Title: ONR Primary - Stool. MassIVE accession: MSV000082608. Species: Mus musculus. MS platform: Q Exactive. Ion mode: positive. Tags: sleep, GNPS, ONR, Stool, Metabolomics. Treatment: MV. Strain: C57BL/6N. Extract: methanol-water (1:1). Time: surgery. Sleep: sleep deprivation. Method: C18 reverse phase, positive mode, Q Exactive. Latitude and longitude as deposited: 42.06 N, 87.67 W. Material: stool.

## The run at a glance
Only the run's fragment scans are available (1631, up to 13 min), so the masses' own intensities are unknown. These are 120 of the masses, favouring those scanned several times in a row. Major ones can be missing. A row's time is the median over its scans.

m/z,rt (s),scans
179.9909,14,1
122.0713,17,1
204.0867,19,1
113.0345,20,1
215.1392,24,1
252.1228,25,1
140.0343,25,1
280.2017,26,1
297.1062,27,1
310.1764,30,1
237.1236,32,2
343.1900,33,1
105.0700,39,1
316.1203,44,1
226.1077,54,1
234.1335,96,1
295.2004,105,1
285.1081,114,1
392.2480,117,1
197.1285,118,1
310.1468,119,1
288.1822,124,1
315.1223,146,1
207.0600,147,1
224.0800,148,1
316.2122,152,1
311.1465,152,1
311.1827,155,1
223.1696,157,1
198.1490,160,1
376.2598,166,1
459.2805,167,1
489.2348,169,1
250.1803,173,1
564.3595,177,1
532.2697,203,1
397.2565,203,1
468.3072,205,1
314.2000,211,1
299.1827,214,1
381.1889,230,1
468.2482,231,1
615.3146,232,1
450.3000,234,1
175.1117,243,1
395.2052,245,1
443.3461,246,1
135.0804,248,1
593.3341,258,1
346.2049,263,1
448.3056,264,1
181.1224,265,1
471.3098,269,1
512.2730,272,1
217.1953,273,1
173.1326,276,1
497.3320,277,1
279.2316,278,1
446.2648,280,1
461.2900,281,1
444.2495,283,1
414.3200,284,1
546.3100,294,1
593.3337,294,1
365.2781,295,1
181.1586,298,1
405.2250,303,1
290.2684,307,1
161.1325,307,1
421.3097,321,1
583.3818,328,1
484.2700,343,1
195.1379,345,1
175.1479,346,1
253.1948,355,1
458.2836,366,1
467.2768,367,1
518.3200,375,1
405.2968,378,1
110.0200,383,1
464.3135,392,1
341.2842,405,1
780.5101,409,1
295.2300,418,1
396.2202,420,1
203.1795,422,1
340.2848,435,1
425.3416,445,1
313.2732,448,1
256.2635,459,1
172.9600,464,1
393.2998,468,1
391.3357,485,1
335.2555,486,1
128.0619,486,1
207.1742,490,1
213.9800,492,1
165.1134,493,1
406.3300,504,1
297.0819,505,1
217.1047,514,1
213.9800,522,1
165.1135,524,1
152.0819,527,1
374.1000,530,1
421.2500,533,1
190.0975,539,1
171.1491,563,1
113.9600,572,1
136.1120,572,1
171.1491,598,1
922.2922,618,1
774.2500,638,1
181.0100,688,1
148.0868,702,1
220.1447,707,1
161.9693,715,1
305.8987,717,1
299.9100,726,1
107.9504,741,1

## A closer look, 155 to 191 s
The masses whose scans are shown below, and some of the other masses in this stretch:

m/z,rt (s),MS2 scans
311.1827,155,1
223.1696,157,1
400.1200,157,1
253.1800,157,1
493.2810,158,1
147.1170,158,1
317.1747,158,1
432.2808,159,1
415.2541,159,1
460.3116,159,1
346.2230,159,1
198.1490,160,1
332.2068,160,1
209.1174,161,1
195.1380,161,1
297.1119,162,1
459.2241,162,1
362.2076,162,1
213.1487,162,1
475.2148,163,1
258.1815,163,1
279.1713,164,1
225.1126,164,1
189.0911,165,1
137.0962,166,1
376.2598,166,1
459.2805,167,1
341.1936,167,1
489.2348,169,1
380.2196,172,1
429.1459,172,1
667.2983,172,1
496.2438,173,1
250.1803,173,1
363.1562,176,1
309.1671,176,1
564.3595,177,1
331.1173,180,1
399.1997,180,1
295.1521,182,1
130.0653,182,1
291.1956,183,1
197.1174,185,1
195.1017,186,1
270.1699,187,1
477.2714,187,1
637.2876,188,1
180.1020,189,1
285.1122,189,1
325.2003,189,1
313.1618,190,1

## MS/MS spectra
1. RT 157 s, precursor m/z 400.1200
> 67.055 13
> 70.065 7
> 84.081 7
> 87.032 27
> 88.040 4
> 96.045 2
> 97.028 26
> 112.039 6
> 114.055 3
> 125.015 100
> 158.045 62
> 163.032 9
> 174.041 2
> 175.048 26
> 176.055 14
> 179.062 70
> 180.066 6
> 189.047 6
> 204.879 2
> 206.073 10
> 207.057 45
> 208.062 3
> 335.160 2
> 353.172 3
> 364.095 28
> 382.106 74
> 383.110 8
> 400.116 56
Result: Low-mass fragments fit 158.045 C6H8NO4+, 112.039 C5H6NO2+, 97.028 C5H5O2+, 84.081 C5H10N+, 70.065 C4H8N+, 67.055 C5H7+.

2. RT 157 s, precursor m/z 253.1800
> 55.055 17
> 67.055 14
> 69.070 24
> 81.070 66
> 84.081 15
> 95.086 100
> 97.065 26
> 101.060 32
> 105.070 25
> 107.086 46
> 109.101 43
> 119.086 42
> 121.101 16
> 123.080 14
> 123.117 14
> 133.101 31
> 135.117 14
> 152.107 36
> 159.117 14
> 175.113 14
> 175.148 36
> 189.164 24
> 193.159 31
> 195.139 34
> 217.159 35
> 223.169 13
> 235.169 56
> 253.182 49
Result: Losses from the precursor: H2O to 235.169, 2 H2O to 217.159, C2H4O2 to 193.159, CH2O2 + H2O to 189.164. Low-mass fragments fit 135.117 C10H15+, 133.101 C10H13+, 123.117 C9H15+, 123.080 C8H11O+, 121.101 C9H13+, 119.086 C9H11+, 109.101 C8H13+, 107.086 C8H11+, 105.070 C8H9+, 101.060 C5H9O2+, 95.086 C7H11+, 81.070 C6H9+, 69.070 C5H9+, 67.055 C5H7+, 55.055 C4H7+.

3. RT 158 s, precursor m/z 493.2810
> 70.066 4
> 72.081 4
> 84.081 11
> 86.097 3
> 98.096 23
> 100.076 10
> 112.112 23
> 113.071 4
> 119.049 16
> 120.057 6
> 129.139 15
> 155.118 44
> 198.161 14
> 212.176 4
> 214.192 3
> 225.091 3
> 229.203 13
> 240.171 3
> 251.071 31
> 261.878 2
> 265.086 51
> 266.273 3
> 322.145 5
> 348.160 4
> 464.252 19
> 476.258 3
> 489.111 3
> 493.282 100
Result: Tentatively O=C1C2c3cc(ccc3OC2c2ccc(O)cc2)C2CC(O)=NCCCN1CCCCNCCCN2 or a related isomer (C28H36N4O4, [M+H]+). Likely class: 2-arylbenzofuran flavonoids.
Peak assignments: 70.066: C4H8N+; 72.081: C4H10N+; 84.081: C5H10N+; 86.097: C5H12N+; 98.096: C6H12N+; 100.076: C5H10NO+; 112.112: C7H14N+; 113.071: C5H9N2O+; 119.049: C8H7O+; 120.057: C8H8O+•; 129.139: C7H17N2+; 155.118: C8H15N2O+; 198.161: C10H20N3O+; 212.176: C11H22N3O+; 214.192: C11H24N3O+; 225.091: C15H13O2+; 229.203: C11H25N4O+; 240.171: C12H22N3O2+; 251.071: C16H11O3+; 265.086: C17H13O3+; 322.145: C20H20NO3+ (C8H17N3O lost); 348.160: C22H22NO3+ (C6H15N3O lost); 493.282: C28H37N4O4+ (precursor)
Structure candidates for C28H36N4O4 [M+H]+, most likely first: O=C1C2c3cc(ccc3OC2c2ccc(O)cc2)C2CC(O)=NCCCN1CCCCNCCCN2: 35%; O=C1CC2NCCCNCCCCN(CCCN1)C(=O)C=Cc1ccc(O)c(c1)Oc1ccc2cc1: 12%; O=C1CC2NCCCNCCCCN(CCCN1)C(=O)C1c3c(cccc32)OC1c1ccc(O)cc1: 11%; O=C1CC2NCCCCNCCCN(CCCN1)C(=O)C1c3cc2ccc3OC1c1ccc(O)cc1: 6%; none of these: 36%

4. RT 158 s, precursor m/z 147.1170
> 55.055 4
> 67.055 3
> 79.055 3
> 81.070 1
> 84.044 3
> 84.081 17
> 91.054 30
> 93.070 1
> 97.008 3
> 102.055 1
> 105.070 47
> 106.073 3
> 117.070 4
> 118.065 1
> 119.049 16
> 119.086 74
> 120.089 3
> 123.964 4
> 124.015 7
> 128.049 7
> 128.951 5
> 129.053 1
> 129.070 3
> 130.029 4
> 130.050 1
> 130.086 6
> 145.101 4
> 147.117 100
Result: Losses from the precursor: C2H4 to 119.086, C3H6 to 105.070, C4H8 to 91.054. Low-mass fragments fit 145.101 C11H13+, 119.086 C9H11+, 117.070 C9H9+, 105.070 C8H9+, 91.054 C7H7+, 55.055 C4H7+. Possible markers: 91.054 (benzyl or tropylium).

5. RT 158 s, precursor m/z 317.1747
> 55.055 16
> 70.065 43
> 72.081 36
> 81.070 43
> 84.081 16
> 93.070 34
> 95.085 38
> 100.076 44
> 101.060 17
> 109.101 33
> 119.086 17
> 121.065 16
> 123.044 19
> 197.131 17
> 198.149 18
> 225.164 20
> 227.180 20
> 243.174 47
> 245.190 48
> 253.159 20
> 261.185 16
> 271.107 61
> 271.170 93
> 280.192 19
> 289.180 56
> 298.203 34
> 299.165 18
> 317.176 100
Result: Losses from the precursor: CO to 289.180, CH2O2 to 271.170, CH2O2 + H2O to 253.159, C2H2O3 to 243.174. Low-mass fragments fit 123.044 C7H7O2+, 121.065 C8H9O+, 119.086 C9H11+, 109.101 C8H13+, 101.060 C5H9O2+, 100.076 C5H10NO+, 95.085 C7H11+, 93.070 C7H9+, 84.081 C5H10N+, 81.070 C6H9+, 72.081 C4H10N+, 70.065 C4H8N+, 55.055 C4H7+. Possible markers: 84.081 (lysine or pipecolate immonium), 70.065 (proline immonium).

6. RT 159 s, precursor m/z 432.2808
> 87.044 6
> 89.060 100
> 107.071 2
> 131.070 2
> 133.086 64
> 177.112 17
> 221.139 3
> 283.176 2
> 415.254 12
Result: [M+NH4]+ of C18H38O10, probably Nonaethylene glycol, OCCOCCOCCOCCOCCOCCOCCOCCOCCO.
Peak assignments: 87.044: C4H7O2+; 89.060: C4H9O2+; 133.086: C6H13O3+; 177.112: C8H17O4+; 415.254: C18H39O10+ (NH3 lost)
Structure candidates for C18H38O10 [M+NH4]+, most likely first: Nonaethylene glycol, OCCOCCOCCOCCOCCOCCOCCOCCOCCO: 88%; none of these: 12%

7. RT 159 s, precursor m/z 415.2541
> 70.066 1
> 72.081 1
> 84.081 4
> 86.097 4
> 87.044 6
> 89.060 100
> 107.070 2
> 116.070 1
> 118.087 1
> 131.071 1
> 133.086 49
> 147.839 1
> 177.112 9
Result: Appears at about the same time as scan 6, and the two masses fit one molecule, C18H38O10, as [M+NH4]+ there and [M+H]+ here. C18H38O10, seen as [M+H]+; assigned to Nonaethylene glycol, OCCOCCOCCOCCOCCOCCOCCOCCOCCO.
Peak assignments: 87.044: C4H7O2+; 89.060: C4H9O2+; 133.086: C6H13O3+; 177.112: C8H17O4+
Structure candidates for C18H38O10 [M+H]+, most likely first: Nonaethylene glycol, OCCOCCOCCOCCOCCOCCOCCOCCOCCO: 92%; none of these: 8%

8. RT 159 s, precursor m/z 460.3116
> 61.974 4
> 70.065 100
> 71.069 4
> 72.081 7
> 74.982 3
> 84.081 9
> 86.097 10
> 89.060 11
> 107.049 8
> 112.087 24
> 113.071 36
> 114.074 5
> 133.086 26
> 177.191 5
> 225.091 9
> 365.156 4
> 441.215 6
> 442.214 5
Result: Ion formula probably C20H46NO10+. A better scan would help confirm this.
Peak assignments: 89.060: C4H9O2+; 107.049: C7H7O+; 133.086: C6H13O3+

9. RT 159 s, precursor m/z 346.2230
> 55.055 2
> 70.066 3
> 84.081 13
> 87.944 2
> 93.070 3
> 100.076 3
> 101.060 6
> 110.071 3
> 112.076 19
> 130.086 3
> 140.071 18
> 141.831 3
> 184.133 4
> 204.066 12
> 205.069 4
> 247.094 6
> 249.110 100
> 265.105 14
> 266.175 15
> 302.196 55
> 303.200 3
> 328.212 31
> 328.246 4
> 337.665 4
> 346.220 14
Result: Ion formula probably C17H32NO6+. A better scan would help confirm this.
Peak assignments: 84.081: C5H10N+; 101.060: C5H9O2+; 112.076: C6H10NO+; 140.071: C7H10NO2+; 266.175: C15H24NO3+; 302.196: C15H28NO5+ (C2H4O lost); 328.212: C17H30NO5+ (H2O lost); 346.220: C17H32NO6+ (precursor)

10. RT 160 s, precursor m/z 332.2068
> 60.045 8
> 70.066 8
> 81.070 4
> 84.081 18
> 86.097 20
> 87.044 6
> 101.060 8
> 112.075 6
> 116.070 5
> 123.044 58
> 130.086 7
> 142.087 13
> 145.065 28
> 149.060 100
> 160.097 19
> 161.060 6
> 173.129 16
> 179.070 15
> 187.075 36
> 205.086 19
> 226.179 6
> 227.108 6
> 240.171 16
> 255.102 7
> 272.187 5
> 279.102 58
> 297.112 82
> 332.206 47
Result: Ion formula probably C16H30NO6+. A better scan would help confirm this.
Peak assignments: 60.045: C2H6NO+; 70.066: C4H8N+; 81.070: C6H9+; 84.081: C5H10N+; 86.097: C5H12N+; 87.044: C4H7O2+; 101.060: C5H9O2+; 112.075: C6H10NO+; 116.070: C5H10NO2+; 123.044: C7H7O2+; 130.086: C6H12NO2+; 142.087: C7H12NO2+ (C9H18O4 lost); 145.065: C10H9O+; 149.060: C9H9O2+; 160.097: C7H14NO3+ (C9H16O3 lost); 161.060: C10H9O2+; 179.070: C10H11O3+; 272.187: C14H26NO4+ (C2H4O2 lost); 332.206: C16H30NO6+ (precursor)

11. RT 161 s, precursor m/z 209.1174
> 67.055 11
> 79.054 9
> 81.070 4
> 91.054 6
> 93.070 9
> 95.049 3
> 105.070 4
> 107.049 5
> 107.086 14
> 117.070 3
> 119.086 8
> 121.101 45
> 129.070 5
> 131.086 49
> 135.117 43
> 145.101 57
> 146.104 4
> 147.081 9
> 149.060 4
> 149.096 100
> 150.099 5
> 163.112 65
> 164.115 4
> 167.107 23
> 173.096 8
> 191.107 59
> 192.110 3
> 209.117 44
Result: Tentatively 12-hydroxyjasmonic acid, O=C(O)CC1CCC(=O)C1CC=CCCO or a related isomer (C12H18O4, [M+H-H2O]+).
Peak assignments: 67.055: C5H7+ (C7H10O3 lost); 79.054: C6H7+ (C6H10O3 lost); 81.070: C6H9+ (C6H8O3 lost); 91.054: C7H7+ (C5H10O3 lost); 93.070: C7H9+ (C5H8O3 lost); 107.049: C7H7O+ (C5H10O2 lost); 107.086: C8H11+ (C4H6O3 lost); 119.086: C9H11+ (C3H6O3 lost); 121.101: C9H13+ (C3H4O3 lost); 129.070: C10H9+; 131.086: C10H11+ (C2H6O3 lost); 135.117: C10H15+ (C2H2O3 lost); 145.101: C11H13+ (CH2O2 + H2O lost); 147.081: C10H11O+ (C2H6O2 lost); 149.096: C10H13O+ (C2H4O2 lost); 163.112: C11H15O+ (CH2O2 lost); 167.107: C10H15O2+ (C2H2O lost); 173.096: C12H13O+ (2 H2O lost); 191.107: C12H15O2+ (H2O lost); 209.117: C12H17O3+ (precursor)
Structure candidates for C12H18O4 [M+H-H2O]+, most likely first: 12-hydroxyjasmonic acid, O=C(O)CC1CCC(=O)C1CC=CCCO: 22%; 4'-hydroxyjasmonic acid, CC(O)C=CCC1C(=O)CCC1CC(=O)O: 6%; none of these: 72%

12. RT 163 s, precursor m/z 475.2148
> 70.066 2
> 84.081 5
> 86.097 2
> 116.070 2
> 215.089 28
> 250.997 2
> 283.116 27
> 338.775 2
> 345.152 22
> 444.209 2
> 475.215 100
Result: Low-mass fragments fit 116.070 C5H10NO2+, 86.097 C5H12N+, 84.081 C5H10N+, 70.066 C4H8N+. Possible markers: 84.081 (lysine or pipecolate immonium).

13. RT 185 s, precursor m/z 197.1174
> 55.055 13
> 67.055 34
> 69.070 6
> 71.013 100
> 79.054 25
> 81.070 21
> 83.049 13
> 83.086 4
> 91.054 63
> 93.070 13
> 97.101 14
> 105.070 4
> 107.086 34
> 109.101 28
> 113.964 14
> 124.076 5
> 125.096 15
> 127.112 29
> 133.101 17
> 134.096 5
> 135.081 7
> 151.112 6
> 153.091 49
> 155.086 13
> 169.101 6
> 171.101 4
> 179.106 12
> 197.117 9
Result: The ion is C11H17O3+.
Peak assignments: 55.055: C4H7+ (C7H10O3 lost); 67.055: C5H7+ (C6H10O3 lost); 69.070: C5H9+ (C6H8O3 lost); 71.013: C3H3O2+ (C8H14O lost); 79.054: C6H7+ (C5H10O3 lost); 81.070: C6H9+ (C5H8O3 lost); 83.049: C5H7O+ (C6H10O2 lost); 83.086: C6H11+ (C5H6O3 lost); 91.054: C7H7+ (C4H10O3 lost); 93.070: C7H9+ (C4H8O3 lost); 97.101: C7H13+ (C4H4O3 lost); 105.070: C8H9+ (C3H8O3 lost); 107.086: C8H11+ (C3H6O3 lost); 109.101: C8H13+ (C3H4O3 lost); 125.096: C8H13O+ (C3H4O2 lost); 127.112: C8H15O+ (C3H2O2 lost); 133.101: C10H13+ (CH2O2 + H2O lost); 135.081: C9H11O+ (C2H6O2 lost); 151.112: C10H15O+ (CH2O2 lost); 153.091: C9H13O2+ (C2H4O lost); 171.101: C9H15O3+ (C2H2 lost); 179.106: C11H15O2+ (H2O lost); 197.117: C11H17O3+ (precursor)

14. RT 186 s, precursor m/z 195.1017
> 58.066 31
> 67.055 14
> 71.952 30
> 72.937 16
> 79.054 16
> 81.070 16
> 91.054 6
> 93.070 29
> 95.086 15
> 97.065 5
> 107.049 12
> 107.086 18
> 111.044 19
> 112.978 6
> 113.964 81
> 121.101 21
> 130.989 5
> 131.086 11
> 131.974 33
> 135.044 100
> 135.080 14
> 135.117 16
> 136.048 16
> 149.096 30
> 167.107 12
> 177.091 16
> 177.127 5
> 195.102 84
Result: The ion is C11H15O3+.
Peak assignments: 67.055: C5H7+ (C6H8O3 lost); 79.054: C6H7+ (C5H8O3 lost); 81.070: C6H9+ (C5H6O3 lost); 91.054: C7H7+ (C4H8O3 lost); 93.070: C7H9+ (C4H6O3 lost); 95.086: C7H11+ (C4H4O3 lost); 97.065: C6H9O+ (C5H6O2 lost); 107.049: C7H7O+ (C4H8O2 lost); 107.086: C8H11+ (C3H4O3 lost); 111.044: C6H7O2+ (C5H8O lost); 121.101: C9H13+ (C2H2O3 lost); 131.086: C10H11+ (CH2O2 + H2O lost); 135.044: C8H7O2+ (C3H8O lost); 135.080: C9H11O+ (C2H4O2 lost); 149.096: C10H13O+ (CH2O2 lost); 167.107: C10H15O2+ (CO lost); 177.091: C11H13O2+ (H2O lost); 195.102: C11H15O3+ (precursor)

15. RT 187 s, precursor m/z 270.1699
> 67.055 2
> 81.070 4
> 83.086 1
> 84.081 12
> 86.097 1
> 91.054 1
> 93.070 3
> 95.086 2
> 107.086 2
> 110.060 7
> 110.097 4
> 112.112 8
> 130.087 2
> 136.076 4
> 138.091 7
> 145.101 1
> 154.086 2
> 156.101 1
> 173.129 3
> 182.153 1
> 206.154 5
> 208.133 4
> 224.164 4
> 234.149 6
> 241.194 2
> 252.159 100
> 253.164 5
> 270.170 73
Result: The ion is C14H24NO4+.
Peak assignments: 84.081: C5H10N+ (C9H14O4 lost); 110.060: C6H8NO+ (C8H16O3 lost); 112.112: C7H14N+ (C7H10O4 lost); 136.076: C8H10NO+ (C6H14O3 lost); 138.091: C8H12NO+ (C6H12O3 lost); 206.154: C13H20NO+ (CH2O2 + H2O lost); 224.164: C13H22NO2+ (CH2O2 lost); 234.149: C14H20NO2+ (2 H2O lost); 252.159: C14H22NO3+ (H2O lost); 270.170: C14H24NO4+ (precursor)
Structure candidates for C14H23NO4 [M+H]+, most likely first: O=C(O)CCCCCCCC(=O)C=CC=NCCO: 14%; CCCCCCCC(O)=C1C(=O)C(CCO)N=C1O (in silico): 3%; none of these: 83%

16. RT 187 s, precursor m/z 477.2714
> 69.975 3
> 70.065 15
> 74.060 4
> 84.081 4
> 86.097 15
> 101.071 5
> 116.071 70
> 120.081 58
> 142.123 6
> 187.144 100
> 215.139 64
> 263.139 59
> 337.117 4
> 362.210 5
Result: C24H37N4O6+; most likely C24H36N4O6 as [M+H]+. No structure assigned.
Peak assignments: 70.065: C4H8N+; 74.060: C3H8NO+; 86.097: C5H12N+; 101.071: C4H9N2O+; 116.071: C5H10NO2+; 120.081: C8H10N+; 142.123: C8H16NO+; 187.144: C9H19N2O2+; 215.139: C10H19N2O3+; 263.139: C14H19N2O3+
Structure candidates for C24H36N4O6 [M+H]+, most likely first: CCC(C)C(NC(=O)C(N)C(C)O)C(=O)NC(Cc1ccccc1)C(=O)N1CCCC1C(=O)O (in silico): 19%; CC(C)CC(NC(=O)C(N)C(C)O)C(=O)NC(Cc1ccccc1)C(=O)N1CCCC1C(=O)O (in silico): 3%; none of these: 78%

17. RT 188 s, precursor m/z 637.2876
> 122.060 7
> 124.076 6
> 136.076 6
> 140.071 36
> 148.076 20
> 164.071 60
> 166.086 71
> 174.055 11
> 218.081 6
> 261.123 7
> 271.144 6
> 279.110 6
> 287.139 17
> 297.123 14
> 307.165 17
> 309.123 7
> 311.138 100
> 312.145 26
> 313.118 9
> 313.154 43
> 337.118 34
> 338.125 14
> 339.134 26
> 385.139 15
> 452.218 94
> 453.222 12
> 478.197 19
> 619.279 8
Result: C33H41N4O9+; most likely C33H40N4O9 as [M+H]+. No structure assigned.
Peak assignments: 122.060: C7H8NO+; 124.076: C7H10NO+; 136.076: C8H10NO+; 140.071: C7H10NO2+; 148.076: C9H10NO+; 164.071: C9H10NO2+; 166.086: C9H12NO2+; 174.055: C10H8NO2+; 218.081: C12H12NO3+; 261.123: C14H17N2O3+; 271.144: C16H19N2O2+; 287.139: C16H19N2O3+; 297.123: C17H17N2O3+; 307.165: C16H23N2O4+; 309.123: C18H17N2O3+; 311.138: C18H19N2O3+; 312.145: C15H22NO6+; 313.118: C17H17N2O4+; 313.154: C18H21N2O3+; 337.118: C19H17N2O4+; 338.125: C19H18N2O4+•; 339.134: C19H19N2O4+; 385.139: C20H21N2O6+; 452.218: C25H30N3O5+ (C8H11NO4 lost); 478.197: C26H28N3O6+ (C7H13NO3 lost); 619.279: C33H39N4O8+ (H2O lost)
Structure candidates for C33H40N4O9 [M+H]+, most likely first: CC1=C(CCC(=O)O)C(=Cc2[nH]c(CC3NC(=O)C(C(O)CO)=C3C)c(C)c2CCC(=O)O)N=C1C=C1NC(=O)C(C)=C1CCO (in silico): 6%; Cc1c(C=O)[nH]c(Cc2[nH]c3c(c2C)C(=O)C(C(=O)O)C3c2[nH]c(CC3NC(=O)C(CO)C3C)c(C)c2CCC(=O)O)c1CCO (in silico): 5%; none of these: 89%

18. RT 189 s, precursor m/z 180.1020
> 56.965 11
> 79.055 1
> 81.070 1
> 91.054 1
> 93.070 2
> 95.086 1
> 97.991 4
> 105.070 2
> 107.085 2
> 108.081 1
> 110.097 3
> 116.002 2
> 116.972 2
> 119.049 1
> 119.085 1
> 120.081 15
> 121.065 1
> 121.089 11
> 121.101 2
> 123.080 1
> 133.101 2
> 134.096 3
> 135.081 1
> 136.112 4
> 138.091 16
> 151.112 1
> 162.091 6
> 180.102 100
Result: The ion is C10H14NO2+.
Peak assignments: 91.054: C7H7+ (C3H7NO2 lost); 93.070: C7H9+ (C3H5NO2 lost); 95.086: C7H11+ (C3H3NO2 lost); 105.070: C8H9+ (C2H5NO2 lost); 107.085: C8H11+ (C2H3NO2 lost); 110.097: C7H12N+ (C3H2O2 lost); 119.085: C9H11+ (CH3NO2 lost); 120.081: C8H10N+ (C2H4O2 lost); 121.065: C8H9O+ (C2H5NO lost); 121.089: C8H11N+•; 121.101: C9H13+ (CHNO2 lost); 123.080: C8H11O+ (C2H3NO lost); 134.096: C9H12N+ (CH2O2 lost); 135.081: C9H11O+ (CH3NO lost); 136.112: C9H14N+ (CO2 lost); 138.091: C8H12NO+ (C2H2O lost); 162.091: C10H12NO+ (H2O lost); 180.102: C10H14NO2+ (precursor)

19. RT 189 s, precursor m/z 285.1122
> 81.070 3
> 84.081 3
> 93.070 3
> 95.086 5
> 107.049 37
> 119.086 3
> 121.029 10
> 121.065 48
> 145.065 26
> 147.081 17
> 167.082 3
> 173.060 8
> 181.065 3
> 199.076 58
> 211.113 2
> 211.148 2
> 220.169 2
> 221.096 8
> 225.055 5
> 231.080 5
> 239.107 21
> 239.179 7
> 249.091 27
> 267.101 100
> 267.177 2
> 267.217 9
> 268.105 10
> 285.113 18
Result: The ion is C17H17O4+.
Peak assignments: 95.086: C7H11+ (C10H6O4 lost); 107.049: C7H7O+ (C10H10O3 lost); 121.029: C7H5O2+ (C10H12O2 lost); 121.065: C8H9O+ (C9H8O3 lost); 145.065: C10H9O+ (C7H8O3 lost); 147.081: C10H11O+ (C7H6O3 lost); 173.060: C11H9O2+ (C6H8O2 lost); 199.076: C13H11O2+ (C4H6O2 lost); 221.096: C16H13O+ (CH2O2 + H2O lost); 225.055: C14H9O3+ (C3H8O lost); 231.080: C17H11O+ (3 H2O lost); 239.107: C16H15O2+ (CH2O2 lost); 249.091: C17H13O2+ (2 H2O lost); 267.101: C17H15O3+ (H2O lost); 285.113: C17H17O4+ (precursor)

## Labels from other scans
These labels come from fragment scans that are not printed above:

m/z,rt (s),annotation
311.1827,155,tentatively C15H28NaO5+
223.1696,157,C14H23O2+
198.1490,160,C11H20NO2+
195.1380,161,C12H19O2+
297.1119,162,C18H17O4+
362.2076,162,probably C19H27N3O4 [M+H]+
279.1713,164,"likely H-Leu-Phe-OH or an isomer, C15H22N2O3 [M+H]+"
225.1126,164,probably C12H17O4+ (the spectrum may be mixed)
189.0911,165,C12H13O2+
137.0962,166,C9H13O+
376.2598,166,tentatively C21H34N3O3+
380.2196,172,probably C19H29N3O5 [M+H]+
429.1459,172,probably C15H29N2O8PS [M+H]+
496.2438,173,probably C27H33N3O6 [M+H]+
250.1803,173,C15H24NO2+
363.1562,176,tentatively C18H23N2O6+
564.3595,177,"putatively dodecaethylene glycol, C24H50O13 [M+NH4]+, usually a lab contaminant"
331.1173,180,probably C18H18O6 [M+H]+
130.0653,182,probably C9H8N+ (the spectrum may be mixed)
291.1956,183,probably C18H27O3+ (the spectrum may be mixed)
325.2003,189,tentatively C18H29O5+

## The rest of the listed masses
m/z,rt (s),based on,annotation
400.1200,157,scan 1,no label
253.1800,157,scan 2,no label
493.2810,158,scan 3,"tentatively O=C1C2c3cc(ccc3OC2c2ccc(O)cc2)C2CC(O)=NCCCN1CCCCNCCCN2 or an isomer, C28H36N4O4 [M+H]+"
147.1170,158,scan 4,no label
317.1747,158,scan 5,no label
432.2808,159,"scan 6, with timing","probably [M+NH4]+ of the molecule that gives 415.2541 (Nonaethylene glycol), usually a lab contaminant"
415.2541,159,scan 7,"Nonaethylene glycol, C18H38O10 [M+H]+, usually a lab contaminant"
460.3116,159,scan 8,tentatively C20H46NO10+
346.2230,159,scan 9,tentatively C17H32NO6+
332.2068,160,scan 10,tentatively C16H30NO6+
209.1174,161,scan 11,"tentatively 12-hydroxyjasmonic acid or an isomer, C12H18O4 [M+H-H2O]+"
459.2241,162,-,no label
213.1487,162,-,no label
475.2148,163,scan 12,no label
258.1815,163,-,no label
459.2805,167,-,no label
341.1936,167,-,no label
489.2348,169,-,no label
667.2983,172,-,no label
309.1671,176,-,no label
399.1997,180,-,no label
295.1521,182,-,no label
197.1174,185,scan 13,C11H17O3+
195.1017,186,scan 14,C11H15O3+
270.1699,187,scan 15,C14H24NO4+
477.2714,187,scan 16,probably C24H36N4O6 [M+H]+
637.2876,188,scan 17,probably C33H40N4O9 [M+H]+
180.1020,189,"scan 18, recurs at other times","C10H14NO2+ (perhaps background, or a peak's tail)"
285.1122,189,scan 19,C17H17O4+
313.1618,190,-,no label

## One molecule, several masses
- At 159 s, 2 masses probably come from one molecule, Nonaethylene glycol (C18H38O10), usually a lab contaminant: 415.2541 [M+H]+ and 432.2808 [M+NH4]+.